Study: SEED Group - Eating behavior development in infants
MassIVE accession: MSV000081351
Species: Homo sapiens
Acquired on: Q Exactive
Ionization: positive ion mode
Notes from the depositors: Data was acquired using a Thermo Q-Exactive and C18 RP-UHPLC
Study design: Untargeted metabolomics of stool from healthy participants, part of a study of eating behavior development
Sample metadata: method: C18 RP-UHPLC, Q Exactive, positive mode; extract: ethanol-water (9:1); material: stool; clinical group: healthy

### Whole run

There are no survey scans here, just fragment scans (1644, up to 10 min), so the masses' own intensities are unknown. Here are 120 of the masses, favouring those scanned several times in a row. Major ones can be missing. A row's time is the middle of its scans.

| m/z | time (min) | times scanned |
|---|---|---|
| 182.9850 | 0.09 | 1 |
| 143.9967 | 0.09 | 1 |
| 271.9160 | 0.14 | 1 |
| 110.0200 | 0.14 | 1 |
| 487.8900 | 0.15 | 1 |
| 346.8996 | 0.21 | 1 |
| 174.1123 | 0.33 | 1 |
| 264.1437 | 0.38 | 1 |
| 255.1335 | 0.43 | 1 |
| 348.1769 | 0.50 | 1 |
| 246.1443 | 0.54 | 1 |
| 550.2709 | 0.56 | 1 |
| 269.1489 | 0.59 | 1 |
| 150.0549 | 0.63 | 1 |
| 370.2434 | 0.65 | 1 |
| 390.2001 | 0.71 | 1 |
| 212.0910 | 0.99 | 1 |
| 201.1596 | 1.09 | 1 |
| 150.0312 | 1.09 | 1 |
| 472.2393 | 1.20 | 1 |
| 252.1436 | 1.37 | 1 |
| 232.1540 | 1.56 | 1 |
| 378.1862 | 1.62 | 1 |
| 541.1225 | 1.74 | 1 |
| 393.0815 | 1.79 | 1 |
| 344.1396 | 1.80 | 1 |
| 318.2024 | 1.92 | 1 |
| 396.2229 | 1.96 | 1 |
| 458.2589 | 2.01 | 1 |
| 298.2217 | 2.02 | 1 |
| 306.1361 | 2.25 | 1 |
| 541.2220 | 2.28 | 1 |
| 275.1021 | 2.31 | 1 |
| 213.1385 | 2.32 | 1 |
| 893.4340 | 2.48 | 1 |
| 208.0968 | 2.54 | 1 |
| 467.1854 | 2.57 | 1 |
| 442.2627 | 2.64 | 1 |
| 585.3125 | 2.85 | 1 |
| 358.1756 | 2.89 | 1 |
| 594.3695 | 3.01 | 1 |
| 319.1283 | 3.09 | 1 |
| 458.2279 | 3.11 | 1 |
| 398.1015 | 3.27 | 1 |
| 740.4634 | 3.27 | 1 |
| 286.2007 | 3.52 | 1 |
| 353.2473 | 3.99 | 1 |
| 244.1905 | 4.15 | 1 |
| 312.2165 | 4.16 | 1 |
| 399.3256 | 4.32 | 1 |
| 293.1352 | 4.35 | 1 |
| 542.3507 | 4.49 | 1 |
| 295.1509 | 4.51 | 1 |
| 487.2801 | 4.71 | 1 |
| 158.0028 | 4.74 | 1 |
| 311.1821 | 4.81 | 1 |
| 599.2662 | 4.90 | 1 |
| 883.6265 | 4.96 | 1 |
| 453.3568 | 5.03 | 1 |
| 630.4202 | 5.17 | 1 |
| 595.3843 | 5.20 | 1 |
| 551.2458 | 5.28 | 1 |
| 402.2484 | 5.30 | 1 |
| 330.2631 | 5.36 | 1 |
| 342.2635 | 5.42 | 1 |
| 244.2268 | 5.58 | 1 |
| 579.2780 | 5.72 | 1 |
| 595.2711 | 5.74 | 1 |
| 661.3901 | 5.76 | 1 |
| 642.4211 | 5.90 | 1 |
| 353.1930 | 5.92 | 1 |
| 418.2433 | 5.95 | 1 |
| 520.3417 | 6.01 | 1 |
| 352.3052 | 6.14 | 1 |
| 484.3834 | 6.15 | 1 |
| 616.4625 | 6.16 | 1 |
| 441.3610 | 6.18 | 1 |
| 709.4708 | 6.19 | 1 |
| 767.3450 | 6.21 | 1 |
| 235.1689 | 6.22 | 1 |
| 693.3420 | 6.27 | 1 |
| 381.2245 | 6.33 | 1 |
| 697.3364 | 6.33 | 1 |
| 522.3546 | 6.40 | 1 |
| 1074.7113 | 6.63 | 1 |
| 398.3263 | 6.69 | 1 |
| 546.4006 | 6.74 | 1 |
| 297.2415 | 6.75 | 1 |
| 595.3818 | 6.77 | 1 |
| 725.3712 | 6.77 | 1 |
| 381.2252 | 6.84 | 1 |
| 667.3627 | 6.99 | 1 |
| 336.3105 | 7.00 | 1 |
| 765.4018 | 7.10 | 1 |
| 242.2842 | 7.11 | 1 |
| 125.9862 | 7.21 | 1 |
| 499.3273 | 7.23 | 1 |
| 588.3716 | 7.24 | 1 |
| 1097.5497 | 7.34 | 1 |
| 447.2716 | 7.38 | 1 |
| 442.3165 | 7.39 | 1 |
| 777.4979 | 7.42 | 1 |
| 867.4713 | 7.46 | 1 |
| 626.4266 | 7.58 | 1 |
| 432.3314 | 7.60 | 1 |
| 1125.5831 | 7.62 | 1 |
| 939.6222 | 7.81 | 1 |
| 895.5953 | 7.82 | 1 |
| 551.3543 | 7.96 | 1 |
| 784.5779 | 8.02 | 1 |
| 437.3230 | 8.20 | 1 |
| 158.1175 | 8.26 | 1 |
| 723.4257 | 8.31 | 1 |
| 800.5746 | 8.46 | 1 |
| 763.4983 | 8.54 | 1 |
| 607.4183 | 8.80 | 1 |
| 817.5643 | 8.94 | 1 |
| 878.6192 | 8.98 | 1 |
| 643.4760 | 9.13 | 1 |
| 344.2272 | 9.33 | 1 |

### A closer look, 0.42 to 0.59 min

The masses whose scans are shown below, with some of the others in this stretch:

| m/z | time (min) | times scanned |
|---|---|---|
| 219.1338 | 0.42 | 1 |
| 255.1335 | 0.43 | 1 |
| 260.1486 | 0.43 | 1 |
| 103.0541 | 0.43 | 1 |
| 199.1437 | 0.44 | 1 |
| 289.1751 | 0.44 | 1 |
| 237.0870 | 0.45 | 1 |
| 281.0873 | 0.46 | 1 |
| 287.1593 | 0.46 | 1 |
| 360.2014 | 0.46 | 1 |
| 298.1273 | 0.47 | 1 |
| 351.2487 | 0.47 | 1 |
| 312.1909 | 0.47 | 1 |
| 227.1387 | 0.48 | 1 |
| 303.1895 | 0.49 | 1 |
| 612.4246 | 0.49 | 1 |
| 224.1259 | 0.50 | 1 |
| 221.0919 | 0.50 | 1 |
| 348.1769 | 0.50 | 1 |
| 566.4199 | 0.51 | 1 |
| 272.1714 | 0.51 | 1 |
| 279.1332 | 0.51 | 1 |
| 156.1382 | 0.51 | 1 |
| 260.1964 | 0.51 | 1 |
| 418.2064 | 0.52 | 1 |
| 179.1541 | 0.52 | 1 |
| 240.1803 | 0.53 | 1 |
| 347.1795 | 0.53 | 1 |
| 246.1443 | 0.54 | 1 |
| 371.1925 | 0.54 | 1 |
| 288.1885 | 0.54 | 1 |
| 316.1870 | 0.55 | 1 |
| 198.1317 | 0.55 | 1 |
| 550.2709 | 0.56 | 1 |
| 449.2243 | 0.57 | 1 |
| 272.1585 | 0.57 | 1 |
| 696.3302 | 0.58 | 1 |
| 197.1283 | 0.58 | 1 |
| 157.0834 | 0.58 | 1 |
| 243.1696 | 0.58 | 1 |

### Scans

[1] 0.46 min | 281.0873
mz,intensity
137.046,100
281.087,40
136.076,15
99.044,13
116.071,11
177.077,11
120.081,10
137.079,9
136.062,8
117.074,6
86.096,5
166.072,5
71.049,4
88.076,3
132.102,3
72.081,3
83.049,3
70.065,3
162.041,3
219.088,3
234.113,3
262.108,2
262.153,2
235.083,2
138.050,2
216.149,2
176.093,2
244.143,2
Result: Tentative formulas, best first: C11H13N4O5+, score 0.57. The first would be C11H12N4O5 as [M+H]+. If C11H13N4O5+: peaks explained: 177.077 C8H9N4O+, 137.046 C5H5N4O+, 136.076 C8H10NO+, 120.081 C8H10N+, 116.071 C5H10NO2+, 99.044 C5H7O2+.

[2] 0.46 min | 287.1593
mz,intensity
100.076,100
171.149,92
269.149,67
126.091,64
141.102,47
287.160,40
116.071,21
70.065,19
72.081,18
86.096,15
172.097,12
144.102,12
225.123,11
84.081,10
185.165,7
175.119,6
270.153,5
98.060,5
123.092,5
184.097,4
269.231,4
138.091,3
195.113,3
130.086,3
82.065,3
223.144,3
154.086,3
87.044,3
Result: C13H23N2O5+; most likely C13H22N2O5 as [M+H]+. No structure assigned. Estimated probability 0.97.
Peak assignments:
287.160: C13H23N2O5+ (precursor)
269.149: C13H21N2O4+
225.123: C11H17N2O3+
185.165: C10H21N2O+
184.097: C9H14NO3+
172.097: C8H14NO3+
171.149: C9H19N2O+
144.102: C7H14NO2+
141.102: C7H13N2O+
126.091: C7H12NO+
123.092: C7H11N2+
116.071: C5H10NO2+
100.076: C5H10NO+
98.060: C5H8NO+
86.096: C5H12N+
84.081: C5H10N+
72.081: C4H10N+
70.065: C4H8N+

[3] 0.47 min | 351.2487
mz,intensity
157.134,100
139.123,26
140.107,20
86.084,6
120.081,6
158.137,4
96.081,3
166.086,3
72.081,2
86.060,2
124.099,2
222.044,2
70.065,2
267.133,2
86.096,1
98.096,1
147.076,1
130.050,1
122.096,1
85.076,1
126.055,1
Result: Small ions: 157.134 C8H17N2O+, 140.107 C8H14NO+, 139.123 C8H15N2+, 120.081 C8H10N+. Tentative formulas, best first: C16H35N2O6+, score 0.30.

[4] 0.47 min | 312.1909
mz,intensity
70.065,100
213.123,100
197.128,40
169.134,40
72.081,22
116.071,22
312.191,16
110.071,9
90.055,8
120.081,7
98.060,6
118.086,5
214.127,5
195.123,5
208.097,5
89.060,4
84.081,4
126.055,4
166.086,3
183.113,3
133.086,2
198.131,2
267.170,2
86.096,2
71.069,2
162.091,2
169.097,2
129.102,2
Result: [M+H]+ of Val-pro-pro (C15H25N3O4); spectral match. CC(C)C(N)C(=O)N1CCCC1C(=O)N1CCCC1C(=O)O.
Peak assignments:
312.191: C15H26N3O4+ (precursor)
213.123: C10H17N2O3+ from *N1CCCC1C(=O)N1CCCC1C(=O)O
197.128: C10H17N2O2+ from *C(=O)C1CCCN1C(=O)C(N)C(C)C
169.134: C9H17N2O+ from *C1CCCN1C(=O)C(N)C(C)C
116.071: C5H10NO2+ from *N1CCCC1C(=O)O
72.081: C4H10N+ valine immonium
70.065: C4H8N+ pyrrolinium (proline/pyrrolidine immonium)

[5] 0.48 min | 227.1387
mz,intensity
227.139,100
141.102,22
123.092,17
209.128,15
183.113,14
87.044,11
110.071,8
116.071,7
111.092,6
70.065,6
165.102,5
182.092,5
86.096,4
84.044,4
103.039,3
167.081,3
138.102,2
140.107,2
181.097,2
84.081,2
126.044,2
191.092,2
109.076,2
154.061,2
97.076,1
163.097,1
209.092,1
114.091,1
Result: Composition C11H19N2O3+; not identified further. Estimated probability 0.96.
Peak assignments:
227.139: C11H19N2O3+ (precursor)
209.128: C11H17N2O2+
183.113: C9H15N2O2+
181.097: C9H13N2O2+
167.081: C8H11N2O2+
165.102: C9H13N2O+
141.102: C7H13N2O+
140.107: C8H14NO+
123.092: C7H11N2+
116.071: C5H10NO2+
114.091: C6H12NO+
111.092: C6H11N2+
109.076: C6H9N2+
103.039: C4H7O3+
97.076: C5H9N2+
87.044: C4H7O2+
86.096: C5H12N+
84.081: C5H10N+
84.044: C4H6NO+
70.065: C4H8N+

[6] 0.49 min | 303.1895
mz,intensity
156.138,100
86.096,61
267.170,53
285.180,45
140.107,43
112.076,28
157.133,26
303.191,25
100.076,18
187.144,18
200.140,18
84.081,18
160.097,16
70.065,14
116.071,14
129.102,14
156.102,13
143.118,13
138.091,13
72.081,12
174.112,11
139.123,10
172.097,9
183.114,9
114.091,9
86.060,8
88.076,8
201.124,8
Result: Losses from the precursor: H2O to 285.180. Small ions: 174.112 C8H16NO3+, 172.097 C8H14NO3+, 160.097 C7H14NO3+, 156.138 C9H18NO+, 143.118 C7H15N2O+, 140.107 C8H14NO+, 139.123 C8H15N2+, 138.091 C8H12NO+, 129.102 C6H13N2O+, 116.071 C5H10NO2+, 114.091 C6H12NO+, 112.076 C6H10NO+, 100.076 C5H10NO+, 88.076 C4H10NO+, 86.096 C5H12N+, 86.060 C4H8NO+, 84.081 C5H10N+, 72.081 C4H10N+, 70.065 C4H8N+. Often a marker: 86.096 (leucine or isoleucine immonium), 84.081 (lysine or pipecolate immonium); isomers are possible.

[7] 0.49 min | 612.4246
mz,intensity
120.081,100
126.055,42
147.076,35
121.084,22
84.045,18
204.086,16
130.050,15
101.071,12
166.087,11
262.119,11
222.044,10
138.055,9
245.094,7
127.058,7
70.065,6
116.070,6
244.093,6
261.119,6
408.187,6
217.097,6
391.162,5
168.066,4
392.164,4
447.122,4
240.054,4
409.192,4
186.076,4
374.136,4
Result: Small ions: 166.087 C9H12NO2+, 147.076 C5H11N2O3+, 138.055 C7H8NO2+, 130.050 C5H8NO3+, 126.055 C6H8NO2+, 120.081 C8H10N+, 116.070 C5H10NO2+, 101.071 C4H9N2O+, 84.045 C4H6NO+, 70.065 C4H8N+. Often a marker: 120.081 (phenylalanine immonium), 84.045 (glutamate or glutamine fragment); isomers are possible.

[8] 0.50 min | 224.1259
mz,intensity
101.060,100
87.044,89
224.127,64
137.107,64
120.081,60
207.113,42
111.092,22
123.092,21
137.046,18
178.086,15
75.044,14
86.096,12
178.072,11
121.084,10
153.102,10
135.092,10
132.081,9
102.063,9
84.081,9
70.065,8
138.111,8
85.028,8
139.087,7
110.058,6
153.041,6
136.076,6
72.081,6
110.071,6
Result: Best ion formula, uncertain: C10H19NNaO3+. Another ion of the same compound would help confirm this. Estimated probability 0.77.
Peak assignments:
224.127: C10H19NNaO3+ (precursor)
136.076: C8H10NO+
132.081: C9H10N+
120.081: C8H10N+
110.058: C4H9NNaO+
101.060: C5H9O2+
87.044: C4H7O2+
86.096: C5H12N+
85.028: C4H5O2+
84.081: C5H10N+
75.044: C3H7O2+
72.081: C4H10N+
70.065: C4H8N+

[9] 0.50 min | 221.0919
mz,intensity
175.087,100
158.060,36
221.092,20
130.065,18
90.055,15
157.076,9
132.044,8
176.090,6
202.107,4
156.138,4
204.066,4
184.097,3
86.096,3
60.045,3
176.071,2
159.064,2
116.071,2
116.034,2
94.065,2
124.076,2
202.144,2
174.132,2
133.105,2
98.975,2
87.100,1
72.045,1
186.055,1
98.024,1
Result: Tentatively Oxindolylalanine, NC(CC1C(=O)Nc2ccccc21)C(=O)O (C11H12N2O3, [M+H]+). Estimated probability 0.62.
Peak assignments:
221.092: C11H13N2O3+ (precursor)
175.087: C10H11N2O+
158.060: C10H8NO+
157.076: C10H9N2+
132.044: C8H6NO+
130.065: C9H8N+
90.055: C3H8NO2+
Chance of each structure for C11H12N2O3 [M+H]+:
Oxindolylalanine, NC(CC1C(=O)Nc2ccccc21)C(=O)O (0.62)
O=C(O)C1CC2c3ccccc3NOC2N1 (0.04)
2-(3-amino-2-oxo-3,4-dihydro-1H-quinolin-4-yl)acetic acid, NC1C(=O)Nc2ccccc2C1CC(=O)O (0.04)
O=C(O)C1CC2(O)c3ccccc3NC2N1 (0.03)
something else (0.27)

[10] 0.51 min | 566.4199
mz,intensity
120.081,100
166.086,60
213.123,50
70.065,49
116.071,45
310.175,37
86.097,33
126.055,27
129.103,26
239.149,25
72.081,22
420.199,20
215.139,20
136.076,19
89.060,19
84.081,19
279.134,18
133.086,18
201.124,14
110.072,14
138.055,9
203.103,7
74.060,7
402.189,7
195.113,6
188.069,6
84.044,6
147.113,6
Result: Small ions: 147.113 C6H15N2O2+, 138.055 C7H8NO2+, 136.076 C8H10NO+, 129.103 C6H13N2O+, 126.055 C6H8NO2+, 120.081 C8H10N+, 116.071 C5H10NO2+, 110.072 C5H8N3+, 89.060 C4H9O2+, 86.097 C5H12N+, 84.081 C5H10N+, 84.044 C4H6NO+, 74.060 C3H8NO+, 72.081 C4H10N+, 70.065 C4H8N+. Often a marker: 136.076 (tyrosine immonium), 120.081 (phenylalanine immonium), 89.060 (polyethylene glycol unit); isomers are possible.

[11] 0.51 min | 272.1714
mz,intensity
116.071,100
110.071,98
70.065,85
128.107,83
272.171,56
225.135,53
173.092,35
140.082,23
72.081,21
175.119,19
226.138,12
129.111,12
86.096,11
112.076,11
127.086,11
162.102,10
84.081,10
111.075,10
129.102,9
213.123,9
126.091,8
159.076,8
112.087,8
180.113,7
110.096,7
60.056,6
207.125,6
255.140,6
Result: C11H22N5O3+; most likely C11H21N5O3 as [M+H]+. No structure assigned. Estimated probability 0.97. Likely class: Carboxylic acids and derivatives.
Peak assignments:
272.171: C11H22N5O3+ (precursor)
225.135: C10H17N4O2+
213.123: C10H17N2O3+
207.125: C10H15N4O+
180.113: C9H14N3O+
175.119: C6H15N4O2+
173.092: C7H13N2O3+
162.102: C9H12N3+
159.076: C6H11N2O3+
140.082: C6H10N3O+
129.102: C6H13N2O+
128.107: C7H14NO+
127.086: C6H11N2O+
126.091: C7H12NO+
116.071: C5H10NO2+
112.087: C5H10N3+
110.096: C7H12N+
110.071: C5H8N3+
86.096: C5H12N+
84.081: C5H10N+
72.081: C4H10N+
70.065: C4H8N+
Chance of each structure for C11H21N5O3 [M+H]+:
Prolylarginine, N=C(N)NCCCC(NC(=O)C1CCCN1)C(=O)O (0.22)
NC(N)=NCCCC(N)C(=O)N1CCCC1C(=O)O (0.10)
something else (0.68)

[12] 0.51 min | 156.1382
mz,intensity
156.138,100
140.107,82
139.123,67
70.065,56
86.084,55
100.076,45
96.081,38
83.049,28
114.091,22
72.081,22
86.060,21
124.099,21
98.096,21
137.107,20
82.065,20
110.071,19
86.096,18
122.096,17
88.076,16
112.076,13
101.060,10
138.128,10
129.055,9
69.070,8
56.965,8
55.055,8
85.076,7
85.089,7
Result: C9H18NO+; most likely C9H17NO as [M+H]+. No structure assigned. Estimated probability 0.76.
Peak assignments:
156.138: C9H18NO+ (precursor)
140.107: C8H14NO+
138.128: C9H16N+
122.096: C8H12N+
114.091: C6H12NO+
112.076: C6H10NO+
100.076: C5H10NO+
98.096: C6H12N+
96.081: C6H10N+
88.076: C4H10NO+
86.096: C5H12N+
86.060: C4H8NO+
83.049: C5H7O+
82.065: C5H8N+
72.081: C4H10N+
70.065: C4H8N+
69.070: C5H9+
55.055: C4H7+

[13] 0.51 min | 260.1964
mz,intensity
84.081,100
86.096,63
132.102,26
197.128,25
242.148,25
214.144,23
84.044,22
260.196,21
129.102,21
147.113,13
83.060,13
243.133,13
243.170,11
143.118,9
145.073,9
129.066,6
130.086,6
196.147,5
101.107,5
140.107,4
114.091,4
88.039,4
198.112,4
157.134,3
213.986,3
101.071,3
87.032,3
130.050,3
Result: C12H26N3O3+; most likely C12H25N3O3 as [M+H]+. No structure assigned. Estimated probability 0.99.
Peak assignments:
260.196: C12H26N3O3+ (precursor)
243.170: C12H23N2O3+
214.144: C11H20NO3+
197.128: C10H17N2O2+
147.113: C6H15N2O2+
143.118: C7H15N2O+
140.107: C8H14NO+
132.102: C6H14NO2+
130.086: C6H12NO2+
129.102: C6H13N2O+
129.066: C5H9N2O2+
114.091: C6H12NO+
101.107: C5H13N2+
86.096: C5H12N+
84.081: C5H10N+
84.044: C4H6NO+
83.060: C4H7N2+
Chance of each structure for C12H25N3O3 [M+H]+:
Lysyl-Isoleucine, CCC(C)C(NC(=O)C(N)CCCCN)C(=O)O (0.07)
H-Lys-Leu-OH, CC(C)CC(NC(=O)C(N)CCCCN)C(=O)O (0.05)
something else (0.88)

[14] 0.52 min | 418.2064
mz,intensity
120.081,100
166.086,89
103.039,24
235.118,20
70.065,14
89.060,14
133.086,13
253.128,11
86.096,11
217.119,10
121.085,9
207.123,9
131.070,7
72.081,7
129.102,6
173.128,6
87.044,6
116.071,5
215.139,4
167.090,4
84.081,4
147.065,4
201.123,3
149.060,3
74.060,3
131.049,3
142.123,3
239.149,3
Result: Small ions: 173.128 C8H17N2O2+, 131.070 C6H11O3+, 129.102 C6H13N2O+, 120.081 C8H10N+, 116.071 C5H10NO2+, 103.039 C4H7O3+, 89.060 C4H9O2+, 87.044 C4H7O2+, 86.096 C5H12N+, 72.081 C4H10N+, 70.065 C4H8N+. Often a marker: 120.081 (phenylalanine immonium); isomers are possible.

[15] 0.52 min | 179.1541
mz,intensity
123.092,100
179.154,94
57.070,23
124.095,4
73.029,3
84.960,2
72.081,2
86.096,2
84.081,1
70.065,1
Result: Composition C11H19N2+; not identified further. Estimated probability 1.00.
Peak assignments:
179.154: C11H19N2+ (precursor)
123.092: C7H11N2+
57.070: C4H9+

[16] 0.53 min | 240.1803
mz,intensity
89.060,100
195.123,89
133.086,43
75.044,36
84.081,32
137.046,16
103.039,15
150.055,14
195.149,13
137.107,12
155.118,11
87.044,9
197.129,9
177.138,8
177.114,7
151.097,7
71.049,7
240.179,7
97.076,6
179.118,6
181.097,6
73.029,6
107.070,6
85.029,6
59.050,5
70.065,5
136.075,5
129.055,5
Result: Best ion formula, uncertain: C10H26NO5+. Estimated probability 0.57.
Peak assignments:
240.179: C10H26NO5+ (precursor)
195.123: C8H19O5+
151.097: C6H15O4+
129.055: C6H9O3+
107.070: C4H11O3+
103.039: C4H7O3+
89.060: C4H9O2+
87.044: C4H7O2+
85.029: C4H5O2+
84.081: C5H10N+
75.044: C3H7O2+
73.029: C3H5O2+
71.049: C4H7O+
70.065: C4H8N+
59.050: C3H7O+

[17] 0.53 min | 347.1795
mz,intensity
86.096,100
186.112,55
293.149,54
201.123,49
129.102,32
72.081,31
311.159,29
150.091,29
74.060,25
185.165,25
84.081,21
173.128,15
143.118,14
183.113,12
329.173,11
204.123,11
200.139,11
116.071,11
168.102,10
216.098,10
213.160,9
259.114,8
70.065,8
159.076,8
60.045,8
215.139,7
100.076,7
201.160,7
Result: Best ion formula, uncertain: C15H27N2O7+. A better scan would help confirm this. Estimated probability 0.64.
Peak assignments:
311.159: C15H23N2O5+
293.149: C15H21N2O4+
215.139: C10H19N2O3+
213.160: C11H21N2O2+
204.123: C9H18NO4+
201.160: C10H21N2O2+
201.123: C9H17N2O3+
186.112: C9H16NO3+
185.165: C10H21N2O+
183.113: C9H15N2O2+
173.128: C8H17N2O2+
168.102: C9H14NO2+
159.076: C6H11N2O3+
150.091: C9H12NO+
143.118: C7H15N2O+
129.102: C6H13N2O+
116.071: C5H10NO2+
100.076: C5H10NO+
86.096: C5H12N+
84.081: C5H10N+
74.060: C3H8NO+
72.081: C4H10N+
70.065: C4H8N+
60.045: C2H6NO+

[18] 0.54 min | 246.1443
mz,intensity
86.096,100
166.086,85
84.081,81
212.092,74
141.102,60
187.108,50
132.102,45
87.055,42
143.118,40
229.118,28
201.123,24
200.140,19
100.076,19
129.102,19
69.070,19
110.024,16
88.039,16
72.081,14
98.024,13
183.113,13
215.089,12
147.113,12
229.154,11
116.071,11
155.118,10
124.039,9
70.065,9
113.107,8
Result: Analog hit: aspartylleucine | CC(C)CC(NC(=O)C(N)CC(=O)O)C(=O)O | [M+H]+ | delta -0.9840 | +HN -O. So [M+H]+ of C10H19N3O4. The formula is firmer than the structure.
Peak assignments:
229.118: C10H17N2O4+
201.123: C9H17N2O3+
200.140: C9H18N3O2+
187.108: C8H15N2O3+
183.113: C9H15N2O2+
166.086: C9H12NO2+
155.118: C8H15N2O+
143.118: C7H15N2O+
141.102: C7H13N2O+
132.102: C6H14NO2+
129.102: C6H13N2O+
124.039: C6H6NO2+
116.071: C5H10NO2+
113.107: C6H13N2+
110.024: C5H4NO2+
98.024: C4H4NO2+
88.039: C3H6NO2+
87.055: C3H7N2O+
86.096: C5H12N+
84.081: C5H10N+
72.081: C4H10N+
70.065: C4H8N+
69.070: C5H9+

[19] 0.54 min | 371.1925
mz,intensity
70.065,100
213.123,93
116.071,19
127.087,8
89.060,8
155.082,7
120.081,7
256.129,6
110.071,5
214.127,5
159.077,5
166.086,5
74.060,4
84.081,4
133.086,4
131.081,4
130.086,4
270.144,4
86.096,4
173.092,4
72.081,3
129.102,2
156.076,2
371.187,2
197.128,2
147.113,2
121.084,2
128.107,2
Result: C16H27N4O6+; most likely C16H26N4O6 as [M+H]+. No structure assigned. Estimated probability 1.00.
Peak assignments:
256.129: C11H18N3O4+
213.123: C10H17N2O3+
166.086: C9H12NO2+
159.077: C6H11N2O3+
155.082: C7H11N2O2+
127.087: C6H11N2O+
120.081: C8H10N+
116.071: C5H10NO2+
110.071: C5H8N3+
89.060: C4H9O2+
84.081: C5H10N+
74.060: C3H8NO+
70.065: C4H8N+
Chance of each structure for C16H26N4O6 [M+H]+:
CC(O)C(N)C(=O)NCC(=O)N1CCCC1C(=O)N1CCCC1C(=O)O (in silico) (0.12)
something else (0.88)

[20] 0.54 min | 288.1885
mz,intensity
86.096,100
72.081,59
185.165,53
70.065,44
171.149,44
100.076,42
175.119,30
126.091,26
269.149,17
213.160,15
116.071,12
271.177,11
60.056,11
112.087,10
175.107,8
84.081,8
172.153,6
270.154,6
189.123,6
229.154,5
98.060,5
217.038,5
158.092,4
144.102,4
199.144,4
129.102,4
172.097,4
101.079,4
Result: Small ions: 86.096 C5H12N+, 84.081 C5H10N+, 72.081 C4H10N+, 70.065 C4H8N+. Often a marker: 86.096 (leucine or isoleucine immonium), 70.065 (proline immonium); isomers are possible.

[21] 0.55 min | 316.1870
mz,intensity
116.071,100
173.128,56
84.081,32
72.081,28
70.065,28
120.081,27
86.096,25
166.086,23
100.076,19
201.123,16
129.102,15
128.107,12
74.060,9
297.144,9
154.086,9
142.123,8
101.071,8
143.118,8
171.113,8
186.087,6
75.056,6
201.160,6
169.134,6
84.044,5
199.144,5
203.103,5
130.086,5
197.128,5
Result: [M+H]+ of C14H25N3O5; a weak lead is Thr-Val-Pro, CC(C)C(NC(=O)C(N)C(C)O)C(=O)N1CCCC1C(=O)O or something close to it. Estimated probability 0.50.
Peak assignments:
203.103: C8H15N2O4+
201.160: C10H21N2O2+
201.123: C9H17N2O3+
199.144: C10H19N2O2+
197.128: C10H17N2O2+
186.087: C7H12N3O3+
173.128: C8H17N2O2+
171.113: C8H15N2O2+
169.134: C9H17N2O+
166.086: C9H12NO2+
154.086: C8H12NO2+
143.118: C7H15N2O+
142.123: C8H16NO+
130.086: C6H12NO2+
129.102: C6H13N2O+
128.107: C7H14NO+
120.081: C8H10N+
116.071: C5H10NO2+
101.071: C4H9N2O+
100.076: C5H10NO+
86.096: C5H12N+
84.081: C5H10N+
84.044: C4H6NO+
75.056: C2H7N2O+
74.060: C3H8NO+
72.081: C4H10N+
70.065: C4H8N+
Chance of each structure for C14H25N3O5 [M+H]+:
Thr-Val-Pro, CC(C)C(NC(=O)C(N)C(C)O)C(=O)N1CCCC1C(=O)O (0.23)
Val-Thr-Pro, CC(C)C(N)C(=O)NC(C(=O)N1CCCC1C(=O)O)C(C)O (0.09)
something else (0.68)

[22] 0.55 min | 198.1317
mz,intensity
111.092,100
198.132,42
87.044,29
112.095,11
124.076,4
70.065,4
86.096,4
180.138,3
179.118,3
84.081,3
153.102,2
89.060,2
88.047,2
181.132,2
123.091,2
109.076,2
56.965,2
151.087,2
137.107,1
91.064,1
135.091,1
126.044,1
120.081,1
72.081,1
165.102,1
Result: Composition C10H17N2O2+; not identified further. The selected precursor is its M+1 isotope peak. Estimated probability 0.98.

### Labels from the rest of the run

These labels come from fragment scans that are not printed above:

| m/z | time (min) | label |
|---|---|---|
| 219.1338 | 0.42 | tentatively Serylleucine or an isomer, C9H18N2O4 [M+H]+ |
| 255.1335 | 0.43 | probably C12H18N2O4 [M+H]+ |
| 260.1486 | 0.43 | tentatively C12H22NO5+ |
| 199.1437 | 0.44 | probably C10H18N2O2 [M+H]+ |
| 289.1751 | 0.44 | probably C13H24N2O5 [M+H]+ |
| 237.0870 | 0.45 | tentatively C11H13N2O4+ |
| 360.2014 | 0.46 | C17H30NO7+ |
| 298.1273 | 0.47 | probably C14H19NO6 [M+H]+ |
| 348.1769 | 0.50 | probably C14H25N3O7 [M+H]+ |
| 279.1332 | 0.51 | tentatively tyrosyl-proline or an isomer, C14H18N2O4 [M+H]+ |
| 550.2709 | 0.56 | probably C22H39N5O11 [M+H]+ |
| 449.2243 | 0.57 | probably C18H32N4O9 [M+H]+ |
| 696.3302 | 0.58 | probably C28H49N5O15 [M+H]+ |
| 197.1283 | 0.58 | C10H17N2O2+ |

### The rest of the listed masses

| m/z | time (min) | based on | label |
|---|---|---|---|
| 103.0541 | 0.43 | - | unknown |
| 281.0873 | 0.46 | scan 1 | unknown |
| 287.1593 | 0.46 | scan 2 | probably C13H22N2O5 [M+H]+ |
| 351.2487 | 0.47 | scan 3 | unknown |
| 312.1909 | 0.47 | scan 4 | putatively Val-pro-pro, C15H25N3O4 [M+H]+ |
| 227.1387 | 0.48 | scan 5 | C11H19N2O3+ |
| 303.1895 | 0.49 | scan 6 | unknown |
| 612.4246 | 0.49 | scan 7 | unknown |
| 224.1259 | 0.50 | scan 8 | tentatively C10H19NNaO3+ |
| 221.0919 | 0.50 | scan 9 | tentatively Oxindolylalanine, C11H12N2O3 [M+H]+ |
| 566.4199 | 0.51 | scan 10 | unknown |
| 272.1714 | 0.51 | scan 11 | probably C11H21N5O3 [M+H]+ |
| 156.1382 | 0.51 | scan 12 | probably C9H17NO [M+H]+ |
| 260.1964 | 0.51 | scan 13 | probably C12H25N3O3 [M+H]+ |
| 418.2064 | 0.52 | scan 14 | unknown |
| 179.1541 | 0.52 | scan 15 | C11H19N2+ |
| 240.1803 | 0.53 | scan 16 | tentatively C10H26NO5+ |
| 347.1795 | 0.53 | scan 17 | tentatively C15H27N2O7+ |
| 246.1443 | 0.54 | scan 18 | probably C10H19N3O4 [M+H]+ |
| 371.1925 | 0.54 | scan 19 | probably C16H26N4O6 [M+H]+ |
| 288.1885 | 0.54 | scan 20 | unknown |
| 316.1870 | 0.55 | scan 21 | tentatively Thr-Val-Pro or an isomer, C14H25N3O5 [M+H]+ |
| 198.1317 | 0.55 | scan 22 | perhaps an isotope peak of C10H17N2O2+ |
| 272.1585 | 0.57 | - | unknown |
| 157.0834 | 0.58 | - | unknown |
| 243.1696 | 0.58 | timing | probably [M+H-NH3]+ of the molecule that gives 260.1964 (C12H25N3O3) |

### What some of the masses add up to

- At 0.51 min, 2 masses probably come from one molecule, C12H25N3O3: 260.1964 [M+H]+ and 243.1696 [M+H-NH3]+.